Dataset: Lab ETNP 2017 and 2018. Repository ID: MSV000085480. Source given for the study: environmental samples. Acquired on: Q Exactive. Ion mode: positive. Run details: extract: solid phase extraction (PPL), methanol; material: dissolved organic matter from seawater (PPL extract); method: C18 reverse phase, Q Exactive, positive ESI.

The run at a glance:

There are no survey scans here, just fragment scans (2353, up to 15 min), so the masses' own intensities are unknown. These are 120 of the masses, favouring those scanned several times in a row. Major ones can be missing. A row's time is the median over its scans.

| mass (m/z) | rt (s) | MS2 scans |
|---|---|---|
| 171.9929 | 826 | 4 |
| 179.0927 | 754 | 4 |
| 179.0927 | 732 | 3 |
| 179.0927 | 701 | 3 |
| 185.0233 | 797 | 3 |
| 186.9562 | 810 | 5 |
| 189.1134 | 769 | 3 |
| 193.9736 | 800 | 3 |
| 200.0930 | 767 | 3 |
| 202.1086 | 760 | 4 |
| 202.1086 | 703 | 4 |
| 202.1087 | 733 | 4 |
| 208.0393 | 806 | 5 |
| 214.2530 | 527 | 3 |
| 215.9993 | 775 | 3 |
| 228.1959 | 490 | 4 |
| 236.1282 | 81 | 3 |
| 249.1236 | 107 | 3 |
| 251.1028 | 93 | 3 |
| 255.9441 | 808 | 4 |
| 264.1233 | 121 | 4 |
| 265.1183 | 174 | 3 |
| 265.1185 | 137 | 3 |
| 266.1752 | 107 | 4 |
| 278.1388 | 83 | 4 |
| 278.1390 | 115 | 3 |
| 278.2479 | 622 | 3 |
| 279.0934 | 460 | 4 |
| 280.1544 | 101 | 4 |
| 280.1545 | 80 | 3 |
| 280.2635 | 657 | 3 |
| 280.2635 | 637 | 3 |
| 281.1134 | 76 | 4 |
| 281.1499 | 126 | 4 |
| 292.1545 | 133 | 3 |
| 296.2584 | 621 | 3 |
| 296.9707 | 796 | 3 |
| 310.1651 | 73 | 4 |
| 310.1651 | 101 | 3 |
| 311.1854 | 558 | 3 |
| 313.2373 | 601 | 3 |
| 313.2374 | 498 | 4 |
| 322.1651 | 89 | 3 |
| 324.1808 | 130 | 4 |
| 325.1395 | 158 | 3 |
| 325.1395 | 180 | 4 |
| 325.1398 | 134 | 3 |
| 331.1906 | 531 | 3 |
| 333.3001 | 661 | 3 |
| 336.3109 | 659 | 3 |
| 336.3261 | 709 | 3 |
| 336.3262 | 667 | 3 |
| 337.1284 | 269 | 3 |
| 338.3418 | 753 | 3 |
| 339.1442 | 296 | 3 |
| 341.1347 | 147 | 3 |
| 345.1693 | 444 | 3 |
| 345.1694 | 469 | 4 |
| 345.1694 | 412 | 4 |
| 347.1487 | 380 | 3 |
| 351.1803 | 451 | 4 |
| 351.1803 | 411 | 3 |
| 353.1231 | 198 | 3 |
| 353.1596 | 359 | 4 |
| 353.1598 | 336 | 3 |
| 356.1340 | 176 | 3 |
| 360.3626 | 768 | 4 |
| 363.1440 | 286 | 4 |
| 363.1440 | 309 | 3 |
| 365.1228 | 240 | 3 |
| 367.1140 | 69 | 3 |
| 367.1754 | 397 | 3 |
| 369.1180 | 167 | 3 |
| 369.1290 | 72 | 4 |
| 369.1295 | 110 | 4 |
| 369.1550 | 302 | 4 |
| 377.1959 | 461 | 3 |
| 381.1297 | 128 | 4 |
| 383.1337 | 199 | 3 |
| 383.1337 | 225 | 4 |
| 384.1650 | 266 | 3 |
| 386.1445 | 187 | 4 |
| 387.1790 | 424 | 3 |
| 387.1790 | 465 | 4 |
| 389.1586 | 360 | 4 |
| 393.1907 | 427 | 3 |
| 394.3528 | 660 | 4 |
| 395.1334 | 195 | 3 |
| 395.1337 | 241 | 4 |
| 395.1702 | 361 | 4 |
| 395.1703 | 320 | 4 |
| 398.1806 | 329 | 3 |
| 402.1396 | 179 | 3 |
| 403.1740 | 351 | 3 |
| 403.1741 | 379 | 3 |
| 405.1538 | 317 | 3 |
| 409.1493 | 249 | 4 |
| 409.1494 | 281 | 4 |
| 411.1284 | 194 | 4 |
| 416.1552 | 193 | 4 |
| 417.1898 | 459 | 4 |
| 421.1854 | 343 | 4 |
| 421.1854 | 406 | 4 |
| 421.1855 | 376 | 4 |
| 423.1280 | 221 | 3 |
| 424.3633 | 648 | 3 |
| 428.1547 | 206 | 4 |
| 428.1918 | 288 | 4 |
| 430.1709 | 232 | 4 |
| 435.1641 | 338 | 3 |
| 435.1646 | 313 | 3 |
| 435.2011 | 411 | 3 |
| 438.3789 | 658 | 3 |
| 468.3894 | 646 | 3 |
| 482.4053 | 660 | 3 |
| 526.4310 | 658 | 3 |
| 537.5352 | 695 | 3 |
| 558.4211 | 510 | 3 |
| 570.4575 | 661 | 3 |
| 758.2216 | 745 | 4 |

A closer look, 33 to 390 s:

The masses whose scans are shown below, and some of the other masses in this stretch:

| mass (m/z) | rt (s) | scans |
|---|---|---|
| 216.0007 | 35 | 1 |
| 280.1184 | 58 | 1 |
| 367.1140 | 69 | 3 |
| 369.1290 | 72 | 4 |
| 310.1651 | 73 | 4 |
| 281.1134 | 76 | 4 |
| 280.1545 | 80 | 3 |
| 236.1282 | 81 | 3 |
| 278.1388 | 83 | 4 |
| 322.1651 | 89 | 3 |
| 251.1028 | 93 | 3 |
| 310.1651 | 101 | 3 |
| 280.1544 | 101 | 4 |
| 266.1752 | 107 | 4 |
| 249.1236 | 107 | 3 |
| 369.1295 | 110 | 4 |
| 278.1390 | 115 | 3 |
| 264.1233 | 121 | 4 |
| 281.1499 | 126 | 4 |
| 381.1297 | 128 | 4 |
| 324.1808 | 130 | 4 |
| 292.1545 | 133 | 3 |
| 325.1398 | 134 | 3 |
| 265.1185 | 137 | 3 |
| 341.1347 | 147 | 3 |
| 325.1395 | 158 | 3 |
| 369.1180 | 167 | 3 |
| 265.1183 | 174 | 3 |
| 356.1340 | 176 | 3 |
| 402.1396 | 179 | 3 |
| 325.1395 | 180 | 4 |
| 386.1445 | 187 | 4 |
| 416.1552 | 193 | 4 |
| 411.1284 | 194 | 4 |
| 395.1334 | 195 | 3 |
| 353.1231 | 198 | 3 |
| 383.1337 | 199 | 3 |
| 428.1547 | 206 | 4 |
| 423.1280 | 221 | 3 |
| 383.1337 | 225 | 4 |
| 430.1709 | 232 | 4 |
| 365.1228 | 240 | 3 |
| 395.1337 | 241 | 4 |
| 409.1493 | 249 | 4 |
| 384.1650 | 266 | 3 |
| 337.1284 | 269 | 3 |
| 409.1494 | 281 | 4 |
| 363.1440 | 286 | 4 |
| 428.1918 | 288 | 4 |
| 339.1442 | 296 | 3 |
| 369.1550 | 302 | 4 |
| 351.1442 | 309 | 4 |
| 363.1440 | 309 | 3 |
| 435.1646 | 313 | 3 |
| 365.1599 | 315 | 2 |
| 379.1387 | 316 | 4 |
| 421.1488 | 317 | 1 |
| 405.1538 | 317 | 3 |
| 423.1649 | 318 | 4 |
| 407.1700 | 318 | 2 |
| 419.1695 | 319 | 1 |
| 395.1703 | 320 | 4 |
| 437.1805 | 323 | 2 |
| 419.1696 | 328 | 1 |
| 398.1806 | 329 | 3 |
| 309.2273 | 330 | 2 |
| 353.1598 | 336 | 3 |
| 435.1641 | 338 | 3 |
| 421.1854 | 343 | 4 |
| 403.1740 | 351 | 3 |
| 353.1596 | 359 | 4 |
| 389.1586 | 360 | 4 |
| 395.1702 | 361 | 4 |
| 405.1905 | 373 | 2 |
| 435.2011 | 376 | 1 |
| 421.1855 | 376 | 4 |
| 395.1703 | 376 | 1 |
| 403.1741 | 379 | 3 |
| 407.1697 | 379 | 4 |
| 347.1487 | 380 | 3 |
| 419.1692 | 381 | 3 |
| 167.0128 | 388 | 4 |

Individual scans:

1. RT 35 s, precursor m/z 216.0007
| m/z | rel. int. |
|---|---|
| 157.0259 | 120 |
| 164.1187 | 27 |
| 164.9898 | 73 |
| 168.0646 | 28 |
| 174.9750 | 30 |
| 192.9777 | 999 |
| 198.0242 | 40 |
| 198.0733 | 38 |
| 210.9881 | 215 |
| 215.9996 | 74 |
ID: Reads as inorganic or metal-containing ion.

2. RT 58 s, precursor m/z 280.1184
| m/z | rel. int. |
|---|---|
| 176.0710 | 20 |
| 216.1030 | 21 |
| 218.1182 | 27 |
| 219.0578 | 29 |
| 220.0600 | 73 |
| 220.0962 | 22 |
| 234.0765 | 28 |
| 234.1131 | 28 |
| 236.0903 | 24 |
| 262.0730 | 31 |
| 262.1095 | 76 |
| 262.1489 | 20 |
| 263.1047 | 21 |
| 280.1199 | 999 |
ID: Neutral losses: CH2O2 to 234.1131, C2H6O to 234.0765, C2H4O2 to 220.0962, CH2O2 + H2O to 216.1030.

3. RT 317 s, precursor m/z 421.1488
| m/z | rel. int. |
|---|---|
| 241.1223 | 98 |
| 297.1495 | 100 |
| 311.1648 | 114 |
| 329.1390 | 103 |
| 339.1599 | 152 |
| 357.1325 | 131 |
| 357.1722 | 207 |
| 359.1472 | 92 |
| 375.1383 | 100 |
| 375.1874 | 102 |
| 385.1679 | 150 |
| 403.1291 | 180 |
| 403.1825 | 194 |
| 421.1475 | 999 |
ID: Neutral losses: CH2O2 + H2O to 357.1325. Ion formula C21H25O9+; adduct and structure open. A better scan would help confirm this.

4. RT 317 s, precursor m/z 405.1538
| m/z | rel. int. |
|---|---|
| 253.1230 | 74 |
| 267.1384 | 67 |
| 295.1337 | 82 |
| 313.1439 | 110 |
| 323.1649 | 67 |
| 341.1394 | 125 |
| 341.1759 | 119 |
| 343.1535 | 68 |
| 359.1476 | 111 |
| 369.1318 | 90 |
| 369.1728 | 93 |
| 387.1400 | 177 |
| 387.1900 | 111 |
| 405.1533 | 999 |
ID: Probably not a sample metabolite as such: calcium adduct ion, CaC15H29N2O8+.

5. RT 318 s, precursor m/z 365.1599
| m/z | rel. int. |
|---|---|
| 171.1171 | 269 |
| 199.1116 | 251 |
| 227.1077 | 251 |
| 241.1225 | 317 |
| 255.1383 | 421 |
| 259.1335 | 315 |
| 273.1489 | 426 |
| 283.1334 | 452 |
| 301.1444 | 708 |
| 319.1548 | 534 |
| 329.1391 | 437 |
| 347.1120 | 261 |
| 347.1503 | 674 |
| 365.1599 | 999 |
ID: Neutral losses: H2O to 347.1503, 2 H2O to 329.1391, CH2O2 to 319.1548, CH2O2 + H2O to 301.1444. C19H25O7+; most likely C19H24O7 as [M+H]+. No structure assigned.

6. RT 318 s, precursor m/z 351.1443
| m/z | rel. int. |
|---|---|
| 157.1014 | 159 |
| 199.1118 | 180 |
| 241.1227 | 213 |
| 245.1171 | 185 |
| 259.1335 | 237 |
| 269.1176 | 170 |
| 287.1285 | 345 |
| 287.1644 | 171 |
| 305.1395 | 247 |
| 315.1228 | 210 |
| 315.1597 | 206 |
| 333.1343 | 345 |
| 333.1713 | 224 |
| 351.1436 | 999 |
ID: Neutral losses: H2O to 333.1343, 2 H2O to 315.1228, CH2O2 to 305.1395, CH2O2 + H2O to 287.1285. C18H23O7+; most likely C18H22O7 as [M+H]+. No structure assigned.

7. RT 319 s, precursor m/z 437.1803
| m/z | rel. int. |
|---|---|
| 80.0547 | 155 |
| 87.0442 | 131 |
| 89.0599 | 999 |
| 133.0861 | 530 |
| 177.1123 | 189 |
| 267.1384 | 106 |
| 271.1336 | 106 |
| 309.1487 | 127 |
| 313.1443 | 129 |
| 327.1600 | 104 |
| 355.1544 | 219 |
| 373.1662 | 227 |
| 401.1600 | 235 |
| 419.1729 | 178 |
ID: Neutral losses: 2 H2O to 401.1600. Best ion formula, uncertain: C22H29O9+.

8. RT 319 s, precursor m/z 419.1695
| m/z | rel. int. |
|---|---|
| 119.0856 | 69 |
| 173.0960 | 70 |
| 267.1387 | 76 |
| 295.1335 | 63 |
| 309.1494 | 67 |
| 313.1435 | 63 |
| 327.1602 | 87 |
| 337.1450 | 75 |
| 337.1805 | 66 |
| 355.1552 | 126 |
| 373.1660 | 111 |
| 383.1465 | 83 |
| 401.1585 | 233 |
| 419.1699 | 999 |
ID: Neutral losses: H2O to 401.1585. Ion formula C22H27O8+; adduct and structure open.

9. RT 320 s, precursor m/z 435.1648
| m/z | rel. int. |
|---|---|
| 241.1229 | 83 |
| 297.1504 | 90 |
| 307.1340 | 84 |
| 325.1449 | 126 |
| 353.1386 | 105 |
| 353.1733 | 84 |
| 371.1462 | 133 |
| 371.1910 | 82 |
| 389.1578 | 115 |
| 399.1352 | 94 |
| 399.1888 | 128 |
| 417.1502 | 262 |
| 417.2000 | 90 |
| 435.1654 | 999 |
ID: Best ion formula, uncertain: C22H27O9+.

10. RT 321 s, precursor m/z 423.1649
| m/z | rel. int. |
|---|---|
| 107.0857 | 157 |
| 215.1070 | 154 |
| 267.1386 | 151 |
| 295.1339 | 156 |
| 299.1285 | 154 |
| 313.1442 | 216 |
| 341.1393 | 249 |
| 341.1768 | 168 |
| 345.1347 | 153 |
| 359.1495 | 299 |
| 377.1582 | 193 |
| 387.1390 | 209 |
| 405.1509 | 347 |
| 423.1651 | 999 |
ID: Neutral losses: CH2O2 + H2O to 359.1495. C21H27O9+; most likely C21H26O9 as [M+H]+. No structure assigned. Class: Prenol lipids.

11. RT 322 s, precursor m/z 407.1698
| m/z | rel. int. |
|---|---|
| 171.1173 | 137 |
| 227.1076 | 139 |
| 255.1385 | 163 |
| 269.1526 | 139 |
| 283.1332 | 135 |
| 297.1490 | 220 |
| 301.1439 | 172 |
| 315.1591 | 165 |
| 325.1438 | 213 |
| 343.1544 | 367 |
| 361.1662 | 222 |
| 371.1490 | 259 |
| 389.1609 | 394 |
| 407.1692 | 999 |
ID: Neutral losses: 2 H2O to 371.1490, CH2O2 + H2O to 343.1544, C6H12O6 to 227.1076. C21H27O8+; most likely C21H26O8 as [M+H]+. No structure assigned.

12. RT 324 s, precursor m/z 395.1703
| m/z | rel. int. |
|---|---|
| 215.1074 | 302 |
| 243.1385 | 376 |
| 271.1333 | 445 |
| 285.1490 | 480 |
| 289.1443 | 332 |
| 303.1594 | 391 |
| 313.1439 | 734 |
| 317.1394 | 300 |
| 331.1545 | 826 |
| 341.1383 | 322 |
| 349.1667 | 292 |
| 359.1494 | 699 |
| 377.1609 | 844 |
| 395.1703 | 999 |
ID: Neutral losses: H2O to 377.1609, 2 H2O to 359.1494, 3 H2O to 341.1383, CH2O2 + H2O to 331.1545. C20H27O8+; most likely C20H26O8 as [M+H]+. No structure assigned.

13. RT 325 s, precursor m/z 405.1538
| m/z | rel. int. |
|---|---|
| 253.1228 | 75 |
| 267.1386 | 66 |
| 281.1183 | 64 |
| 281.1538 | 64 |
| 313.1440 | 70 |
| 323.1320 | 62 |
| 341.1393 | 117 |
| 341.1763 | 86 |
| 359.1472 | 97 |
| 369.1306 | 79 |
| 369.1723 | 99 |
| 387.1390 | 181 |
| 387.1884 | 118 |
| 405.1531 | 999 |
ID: Best ion formula, uncertain: C21H25O8+. A better scan would help confirm this.

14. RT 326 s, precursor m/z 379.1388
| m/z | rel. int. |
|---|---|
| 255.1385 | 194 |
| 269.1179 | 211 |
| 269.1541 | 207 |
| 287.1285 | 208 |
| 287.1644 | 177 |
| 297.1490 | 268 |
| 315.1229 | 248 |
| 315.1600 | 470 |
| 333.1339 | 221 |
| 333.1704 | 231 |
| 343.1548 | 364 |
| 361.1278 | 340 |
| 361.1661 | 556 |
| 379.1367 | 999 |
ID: Neutral losses: H2O to 361.1278, CH2O2 to 333.1339, CH2O2 + H2O to 315.1229. Ion formula C19H23O8+; adduct and structure open.

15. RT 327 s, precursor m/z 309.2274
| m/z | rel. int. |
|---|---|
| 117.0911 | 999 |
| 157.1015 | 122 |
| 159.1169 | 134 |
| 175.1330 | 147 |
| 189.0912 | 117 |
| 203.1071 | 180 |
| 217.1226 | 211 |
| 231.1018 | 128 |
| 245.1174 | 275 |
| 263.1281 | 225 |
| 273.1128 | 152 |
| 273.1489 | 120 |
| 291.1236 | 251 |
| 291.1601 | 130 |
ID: C15H33O6+; most likely C15H32O6 as [M+H]+. No structure assigned. Much of the strong signal is not assigned to this ion.

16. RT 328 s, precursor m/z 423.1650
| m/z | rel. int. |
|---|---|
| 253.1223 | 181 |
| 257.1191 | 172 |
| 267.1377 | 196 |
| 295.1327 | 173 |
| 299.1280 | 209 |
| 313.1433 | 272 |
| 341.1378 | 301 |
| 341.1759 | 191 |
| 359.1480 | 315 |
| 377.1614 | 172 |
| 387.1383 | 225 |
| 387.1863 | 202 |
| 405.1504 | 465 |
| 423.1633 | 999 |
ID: Neutral losses: CH2O2 + H2O to 359.1480. C21H27O9+; most likely C21H26O9 as [M+H]+. No structure assigned. Class: Prenol lipids.

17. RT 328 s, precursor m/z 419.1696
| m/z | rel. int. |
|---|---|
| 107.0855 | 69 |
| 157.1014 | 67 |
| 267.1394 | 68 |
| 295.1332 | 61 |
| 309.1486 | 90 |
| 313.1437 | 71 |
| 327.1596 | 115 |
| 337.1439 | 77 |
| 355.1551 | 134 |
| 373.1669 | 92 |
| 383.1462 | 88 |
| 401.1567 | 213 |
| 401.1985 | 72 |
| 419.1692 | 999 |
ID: Best ion formula, uncertain: C22H27O8+.

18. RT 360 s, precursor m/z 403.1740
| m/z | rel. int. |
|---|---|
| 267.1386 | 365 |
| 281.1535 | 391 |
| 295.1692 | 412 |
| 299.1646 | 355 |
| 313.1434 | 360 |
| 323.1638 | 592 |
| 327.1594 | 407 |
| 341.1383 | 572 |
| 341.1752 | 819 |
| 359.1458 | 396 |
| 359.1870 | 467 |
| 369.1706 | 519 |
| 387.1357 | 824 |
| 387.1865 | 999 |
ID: Reads as metal adduct ion.

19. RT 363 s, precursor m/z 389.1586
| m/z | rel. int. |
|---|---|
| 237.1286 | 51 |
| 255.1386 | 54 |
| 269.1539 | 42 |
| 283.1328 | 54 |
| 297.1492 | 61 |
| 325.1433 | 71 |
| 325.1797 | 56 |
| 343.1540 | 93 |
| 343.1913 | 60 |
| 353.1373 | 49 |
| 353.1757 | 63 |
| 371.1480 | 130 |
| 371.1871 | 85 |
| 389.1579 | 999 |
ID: Neutral losses: H2O to 371.1480, 2 H2O to 353.1373, CH2O2 to 343.1540, CH2O2 + H2O to 325.1433. Best ion formula, uncertain: C21H25O7+. A better scan would help confirm this.

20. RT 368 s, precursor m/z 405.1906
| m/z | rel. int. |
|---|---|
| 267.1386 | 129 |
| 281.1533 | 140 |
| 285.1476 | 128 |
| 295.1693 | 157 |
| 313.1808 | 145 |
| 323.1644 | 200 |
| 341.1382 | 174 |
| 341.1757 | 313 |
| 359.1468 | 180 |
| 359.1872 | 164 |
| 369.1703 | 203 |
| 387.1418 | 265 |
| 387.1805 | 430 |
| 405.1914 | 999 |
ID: Neutral losses: H2O to 387.1805, 2 H2O to 369.1703, CH2O2 + H2O to 341.1757. C22H29O7+; most likely C22H28O7 as [M+H]+. No structure assigned.

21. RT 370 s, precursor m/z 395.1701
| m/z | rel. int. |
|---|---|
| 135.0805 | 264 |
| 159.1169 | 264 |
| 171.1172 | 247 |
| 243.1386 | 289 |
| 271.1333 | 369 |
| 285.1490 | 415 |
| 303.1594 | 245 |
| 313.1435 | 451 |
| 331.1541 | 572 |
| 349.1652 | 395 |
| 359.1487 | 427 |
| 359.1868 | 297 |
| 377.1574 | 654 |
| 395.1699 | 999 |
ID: Neutral losses: 2 H2O to 359.1487, CH2O2 to 349.1652, CH2O2 + H2O to 331.1541. C20H27O8+; most likely C20H26O8 as [M+H]+. No structure assigned.

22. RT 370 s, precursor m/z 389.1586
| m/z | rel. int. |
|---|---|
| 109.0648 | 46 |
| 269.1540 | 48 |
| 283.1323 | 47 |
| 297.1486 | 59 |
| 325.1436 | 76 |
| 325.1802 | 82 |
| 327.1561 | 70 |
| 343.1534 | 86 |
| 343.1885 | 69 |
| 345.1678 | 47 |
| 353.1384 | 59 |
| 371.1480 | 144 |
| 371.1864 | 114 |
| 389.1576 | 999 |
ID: Neutral losses: H2O to 371.1480, 2 H2O to 353.1384, CH2O2 to 343.1534, CH2O2 + H2O to 325.1436. Best ion formula, uncertain: C21H25O7+. A better scan would help confirm this.

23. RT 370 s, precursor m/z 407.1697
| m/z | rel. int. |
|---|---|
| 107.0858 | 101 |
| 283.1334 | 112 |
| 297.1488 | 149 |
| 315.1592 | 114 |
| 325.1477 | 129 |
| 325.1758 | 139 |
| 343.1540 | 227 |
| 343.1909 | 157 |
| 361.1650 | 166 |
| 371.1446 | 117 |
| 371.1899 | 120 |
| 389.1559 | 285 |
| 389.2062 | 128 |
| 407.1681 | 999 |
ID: Neutral losses: CH2O2 to 361.1650, CH2O2 + H2O to 343.1540. C21H27O8+; most likely C21H26O8 as [M+H]+. No structure assigned.

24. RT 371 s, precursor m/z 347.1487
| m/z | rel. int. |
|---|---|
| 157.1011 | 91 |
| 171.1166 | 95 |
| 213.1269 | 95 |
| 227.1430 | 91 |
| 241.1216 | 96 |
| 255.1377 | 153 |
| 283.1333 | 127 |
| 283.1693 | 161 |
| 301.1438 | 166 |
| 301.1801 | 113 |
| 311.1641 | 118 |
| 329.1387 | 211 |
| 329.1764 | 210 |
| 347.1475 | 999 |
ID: Neutral losses: H2O to 329.1387, CH2O2 to 301.1438, CH2O2 + H2O to 283.1333, C6H8O6 to 171.1166. C19H23O6+; most likely C19H22O6 as [M+H]+. No structure assigned.
Ranked candidates for C19H22O6 [M+H]+: Gibberellic acid, C=C1CC23CC1(O)CCC2C12C=CC(O)C(C)(C(=O)O1)C2C3C(=O)O, p=17%; Ponalactone A, CC(C)C1OC(=O)C=C2C1=CC1OC(=O)C3(C)C(O)C4OC4C2(C)C13, p=6%; something else, p=77%

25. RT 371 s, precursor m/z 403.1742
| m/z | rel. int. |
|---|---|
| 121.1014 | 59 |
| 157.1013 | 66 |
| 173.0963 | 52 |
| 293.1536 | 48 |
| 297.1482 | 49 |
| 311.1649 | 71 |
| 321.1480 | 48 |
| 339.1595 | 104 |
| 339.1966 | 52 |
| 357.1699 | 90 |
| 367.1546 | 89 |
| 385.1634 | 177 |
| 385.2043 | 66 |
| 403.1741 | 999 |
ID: Neutral losses: H2O to 385.1634, CH2O2 to 357.1699, CH2O2 + H2O to 339.1595. Best ion formula, uncertain: C22H27O7+. A better scan would help confirm this.

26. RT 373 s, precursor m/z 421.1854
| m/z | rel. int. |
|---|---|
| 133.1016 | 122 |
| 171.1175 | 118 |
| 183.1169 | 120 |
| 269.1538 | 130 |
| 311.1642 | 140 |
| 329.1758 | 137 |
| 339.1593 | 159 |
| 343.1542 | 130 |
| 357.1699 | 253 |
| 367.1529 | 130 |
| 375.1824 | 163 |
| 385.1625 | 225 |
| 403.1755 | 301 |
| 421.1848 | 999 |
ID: Neutral losses: H2O to 403.1755, 3 H2O to 367.1529, CH2O2 + H2O to 357.1699. C22H29O8+; most likely C22H28O8 as [M+H]+. No structure assigned.
Ranked candidates for C22H28O8 [M+H]+: CC1CC12C(=O)C1=C(C(=O)C2O)C2(C)CCCC(C)(CC(=O)O)C2C(O)C1OC=O, p=10%; something else, p=90%

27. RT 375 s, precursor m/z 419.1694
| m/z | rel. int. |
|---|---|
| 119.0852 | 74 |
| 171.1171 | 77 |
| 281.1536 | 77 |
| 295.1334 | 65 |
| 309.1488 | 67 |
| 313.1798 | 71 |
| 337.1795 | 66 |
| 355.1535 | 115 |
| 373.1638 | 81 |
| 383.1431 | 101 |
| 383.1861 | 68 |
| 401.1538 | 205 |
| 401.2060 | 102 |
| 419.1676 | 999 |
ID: Neutral losses: CH2O2 to 373.1638, CH2O2 + H2O to 355.1535. By mass alone: 171.1171 C13H15+, 119.0852 C9H11+.

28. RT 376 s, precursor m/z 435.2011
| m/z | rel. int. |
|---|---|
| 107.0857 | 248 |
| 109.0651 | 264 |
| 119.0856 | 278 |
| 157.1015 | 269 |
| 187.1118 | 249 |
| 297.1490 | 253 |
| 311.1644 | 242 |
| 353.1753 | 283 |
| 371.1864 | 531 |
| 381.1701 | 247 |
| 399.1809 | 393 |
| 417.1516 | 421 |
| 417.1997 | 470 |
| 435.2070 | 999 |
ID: Neutral losses: 2 H2O to 399.1809, 3 H2O to 381.1701. C23H31O8+; most likely C23H30O8 as [M+H]+. No structure assigned. A better scan would help confirm this.

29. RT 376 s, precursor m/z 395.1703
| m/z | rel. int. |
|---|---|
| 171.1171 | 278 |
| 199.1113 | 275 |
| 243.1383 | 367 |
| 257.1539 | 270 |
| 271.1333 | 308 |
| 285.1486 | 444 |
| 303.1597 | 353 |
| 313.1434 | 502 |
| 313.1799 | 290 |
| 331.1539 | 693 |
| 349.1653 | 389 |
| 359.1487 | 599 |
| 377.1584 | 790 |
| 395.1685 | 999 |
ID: Neutral losses: 2 H2O to 359.1487, CH2O2 to 349.1653, CH2O2 + H2O to 331.1539. C20H27O8+; most likely C20H26O8 as [M+H]+. No structure assigned.

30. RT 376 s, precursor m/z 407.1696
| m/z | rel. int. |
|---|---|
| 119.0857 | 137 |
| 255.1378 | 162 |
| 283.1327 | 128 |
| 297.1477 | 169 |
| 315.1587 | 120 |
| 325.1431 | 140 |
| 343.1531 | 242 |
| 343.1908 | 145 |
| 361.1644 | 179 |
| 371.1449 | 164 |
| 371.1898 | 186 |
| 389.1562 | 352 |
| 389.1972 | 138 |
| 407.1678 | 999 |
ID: Neutral losses: CH2O2 to 361.1644, CH2O2 + H2O to 343.1531. By mass alone: 119.0857 C9H11+.

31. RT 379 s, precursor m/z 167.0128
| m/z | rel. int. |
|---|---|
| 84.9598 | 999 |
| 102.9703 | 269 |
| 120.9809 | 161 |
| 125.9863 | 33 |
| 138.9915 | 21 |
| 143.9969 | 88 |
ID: Reads as inorganic or metal-containing ion.

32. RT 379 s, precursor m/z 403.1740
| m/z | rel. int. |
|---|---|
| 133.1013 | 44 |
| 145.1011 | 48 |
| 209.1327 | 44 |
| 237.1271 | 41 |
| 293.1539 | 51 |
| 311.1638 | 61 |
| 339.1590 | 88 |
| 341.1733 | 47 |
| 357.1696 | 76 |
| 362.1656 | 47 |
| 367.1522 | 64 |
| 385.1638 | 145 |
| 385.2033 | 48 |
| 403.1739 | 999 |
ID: Appears at about the same time as scan 26, and the two masses fit one molecule, C22H28O8, as [M+H]+ there and [M+H-H2O]+ here. So this ion is probably C22H27O7+.

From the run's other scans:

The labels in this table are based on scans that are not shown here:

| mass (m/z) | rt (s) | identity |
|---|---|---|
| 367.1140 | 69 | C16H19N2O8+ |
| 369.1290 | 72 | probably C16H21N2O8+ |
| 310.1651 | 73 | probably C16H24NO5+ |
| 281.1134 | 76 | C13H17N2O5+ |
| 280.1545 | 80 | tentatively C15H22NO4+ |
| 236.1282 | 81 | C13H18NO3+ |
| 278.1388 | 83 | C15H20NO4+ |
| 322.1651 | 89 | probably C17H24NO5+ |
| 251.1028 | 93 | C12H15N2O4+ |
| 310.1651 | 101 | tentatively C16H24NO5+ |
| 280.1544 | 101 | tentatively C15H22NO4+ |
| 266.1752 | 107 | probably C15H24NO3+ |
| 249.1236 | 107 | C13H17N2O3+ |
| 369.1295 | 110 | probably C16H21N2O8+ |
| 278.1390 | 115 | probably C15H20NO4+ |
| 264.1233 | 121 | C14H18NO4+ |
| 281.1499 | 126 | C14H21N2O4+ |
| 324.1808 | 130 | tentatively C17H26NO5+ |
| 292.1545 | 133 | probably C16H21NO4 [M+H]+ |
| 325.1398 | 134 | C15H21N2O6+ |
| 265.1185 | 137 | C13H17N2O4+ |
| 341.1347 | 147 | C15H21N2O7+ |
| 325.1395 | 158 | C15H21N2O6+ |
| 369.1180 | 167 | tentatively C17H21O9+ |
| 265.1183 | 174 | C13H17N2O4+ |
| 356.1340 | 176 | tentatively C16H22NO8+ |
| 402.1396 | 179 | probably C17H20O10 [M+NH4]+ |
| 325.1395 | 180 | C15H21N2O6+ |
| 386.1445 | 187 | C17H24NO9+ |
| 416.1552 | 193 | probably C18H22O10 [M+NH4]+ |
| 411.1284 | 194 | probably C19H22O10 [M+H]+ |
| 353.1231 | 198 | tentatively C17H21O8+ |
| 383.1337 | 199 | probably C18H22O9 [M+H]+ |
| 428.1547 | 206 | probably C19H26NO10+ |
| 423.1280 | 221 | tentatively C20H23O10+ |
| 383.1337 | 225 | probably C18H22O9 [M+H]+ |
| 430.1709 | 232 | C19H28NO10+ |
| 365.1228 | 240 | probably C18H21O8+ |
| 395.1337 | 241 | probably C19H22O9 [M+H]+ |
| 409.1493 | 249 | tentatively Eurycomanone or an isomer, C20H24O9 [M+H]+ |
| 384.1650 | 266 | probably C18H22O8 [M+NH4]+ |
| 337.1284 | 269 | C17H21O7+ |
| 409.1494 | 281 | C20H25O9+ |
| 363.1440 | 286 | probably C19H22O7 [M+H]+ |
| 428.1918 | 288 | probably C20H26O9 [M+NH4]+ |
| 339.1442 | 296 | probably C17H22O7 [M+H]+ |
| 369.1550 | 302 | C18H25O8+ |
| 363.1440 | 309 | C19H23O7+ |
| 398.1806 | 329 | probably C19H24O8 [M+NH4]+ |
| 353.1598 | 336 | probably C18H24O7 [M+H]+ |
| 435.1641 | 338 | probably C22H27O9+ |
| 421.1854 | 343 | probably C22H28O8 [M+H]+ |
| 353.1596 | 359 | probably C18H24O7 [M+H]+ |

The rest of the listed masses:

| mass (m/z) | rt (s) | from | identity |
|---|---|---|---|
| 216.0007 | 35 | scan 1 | probably an inorganic or metal-containing ion |
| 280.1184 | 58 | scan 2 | unlabelled |
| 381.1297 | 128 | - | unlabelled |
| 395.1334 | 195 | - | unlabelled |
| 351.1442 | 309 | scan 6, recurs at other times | probably C18H22O7 [M+H]+ (perhaps background, or a peak's tail) |
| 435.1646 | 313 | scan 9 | tentatively C22H27O9+ |
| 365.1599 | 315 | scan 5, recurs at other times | probably C19H24O7 [M+H]+ (perhaps background, or a peak's tail) |
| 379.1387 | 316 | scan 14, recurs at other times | C19H23O8+ (perhaps background, or a peak's tail) |
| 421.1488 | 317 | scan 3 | probably C21H25O9+ |
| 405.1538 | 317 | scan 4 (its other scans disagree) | probably a calcium adduct ion |
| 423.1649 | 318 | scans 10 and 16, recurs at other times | probably C21H26O9 [M+H]+ (perhaps background, or a peak's tail) |
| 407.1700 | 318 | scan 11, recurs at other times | probably C21H26O8 [M+H]+ (perhaps background, or a peak's tail) |
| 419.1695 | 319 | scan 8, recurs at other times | C22H27O8+ (perhaps background, or a peak's tail) |
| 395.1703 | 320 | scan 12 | probably C20H26O8 [M+H]+ |
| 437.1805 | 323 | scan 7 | tentatively C22H29O9+ |
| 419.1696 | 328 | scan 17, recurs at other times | tentatively C22H27O8+ (perhaps background, or a peak's tail) |
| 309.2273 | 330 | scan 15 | probably C15H32O6 [M+H]+ (the spectrum may be mixed) |
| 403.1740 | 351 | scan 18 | probably a metal adduct ion |
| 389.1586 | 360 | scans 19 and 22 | tentatively C21H25O7+ |
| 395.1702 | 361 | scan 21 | probably C20H26O8 [M+H]+ |
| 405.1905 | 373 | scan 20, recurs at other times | probably C22H28O7 [M+H]+ (perhaps background, or a peak's tail) |
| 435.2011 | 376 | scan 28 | probably C23H30O8 [M+H]+ |
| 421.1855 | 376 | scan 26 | probably C22H28O8 [M+H]+ |
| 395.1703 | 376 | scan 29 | probably C20H26O8 [M+H]+ |
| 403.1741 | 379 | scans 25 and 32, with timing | probably [M+H-H2O]+ of the molecule that gives 421.1855 (C22H28O8) |
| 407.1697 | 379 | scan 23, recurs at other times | probably C21H26O8 [M+H]+ (perhaps background, or a peak's tail) |
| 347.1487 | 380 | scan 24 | probably C19H22O6 [M+H]+ |
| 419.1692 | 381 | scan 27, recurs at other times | unlabelled (perhaps background, or a peak's tail) |
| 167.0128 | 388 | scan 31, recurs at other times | probably an inorganic or metal-containing ion (perhaps background, or a peak's tail) |

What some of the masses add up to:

- At 376 s, 2 masses probably come from one molecule, C22H28O8: 421.1855 [M+H]+ and 403.1741 [M+H-H2O]+.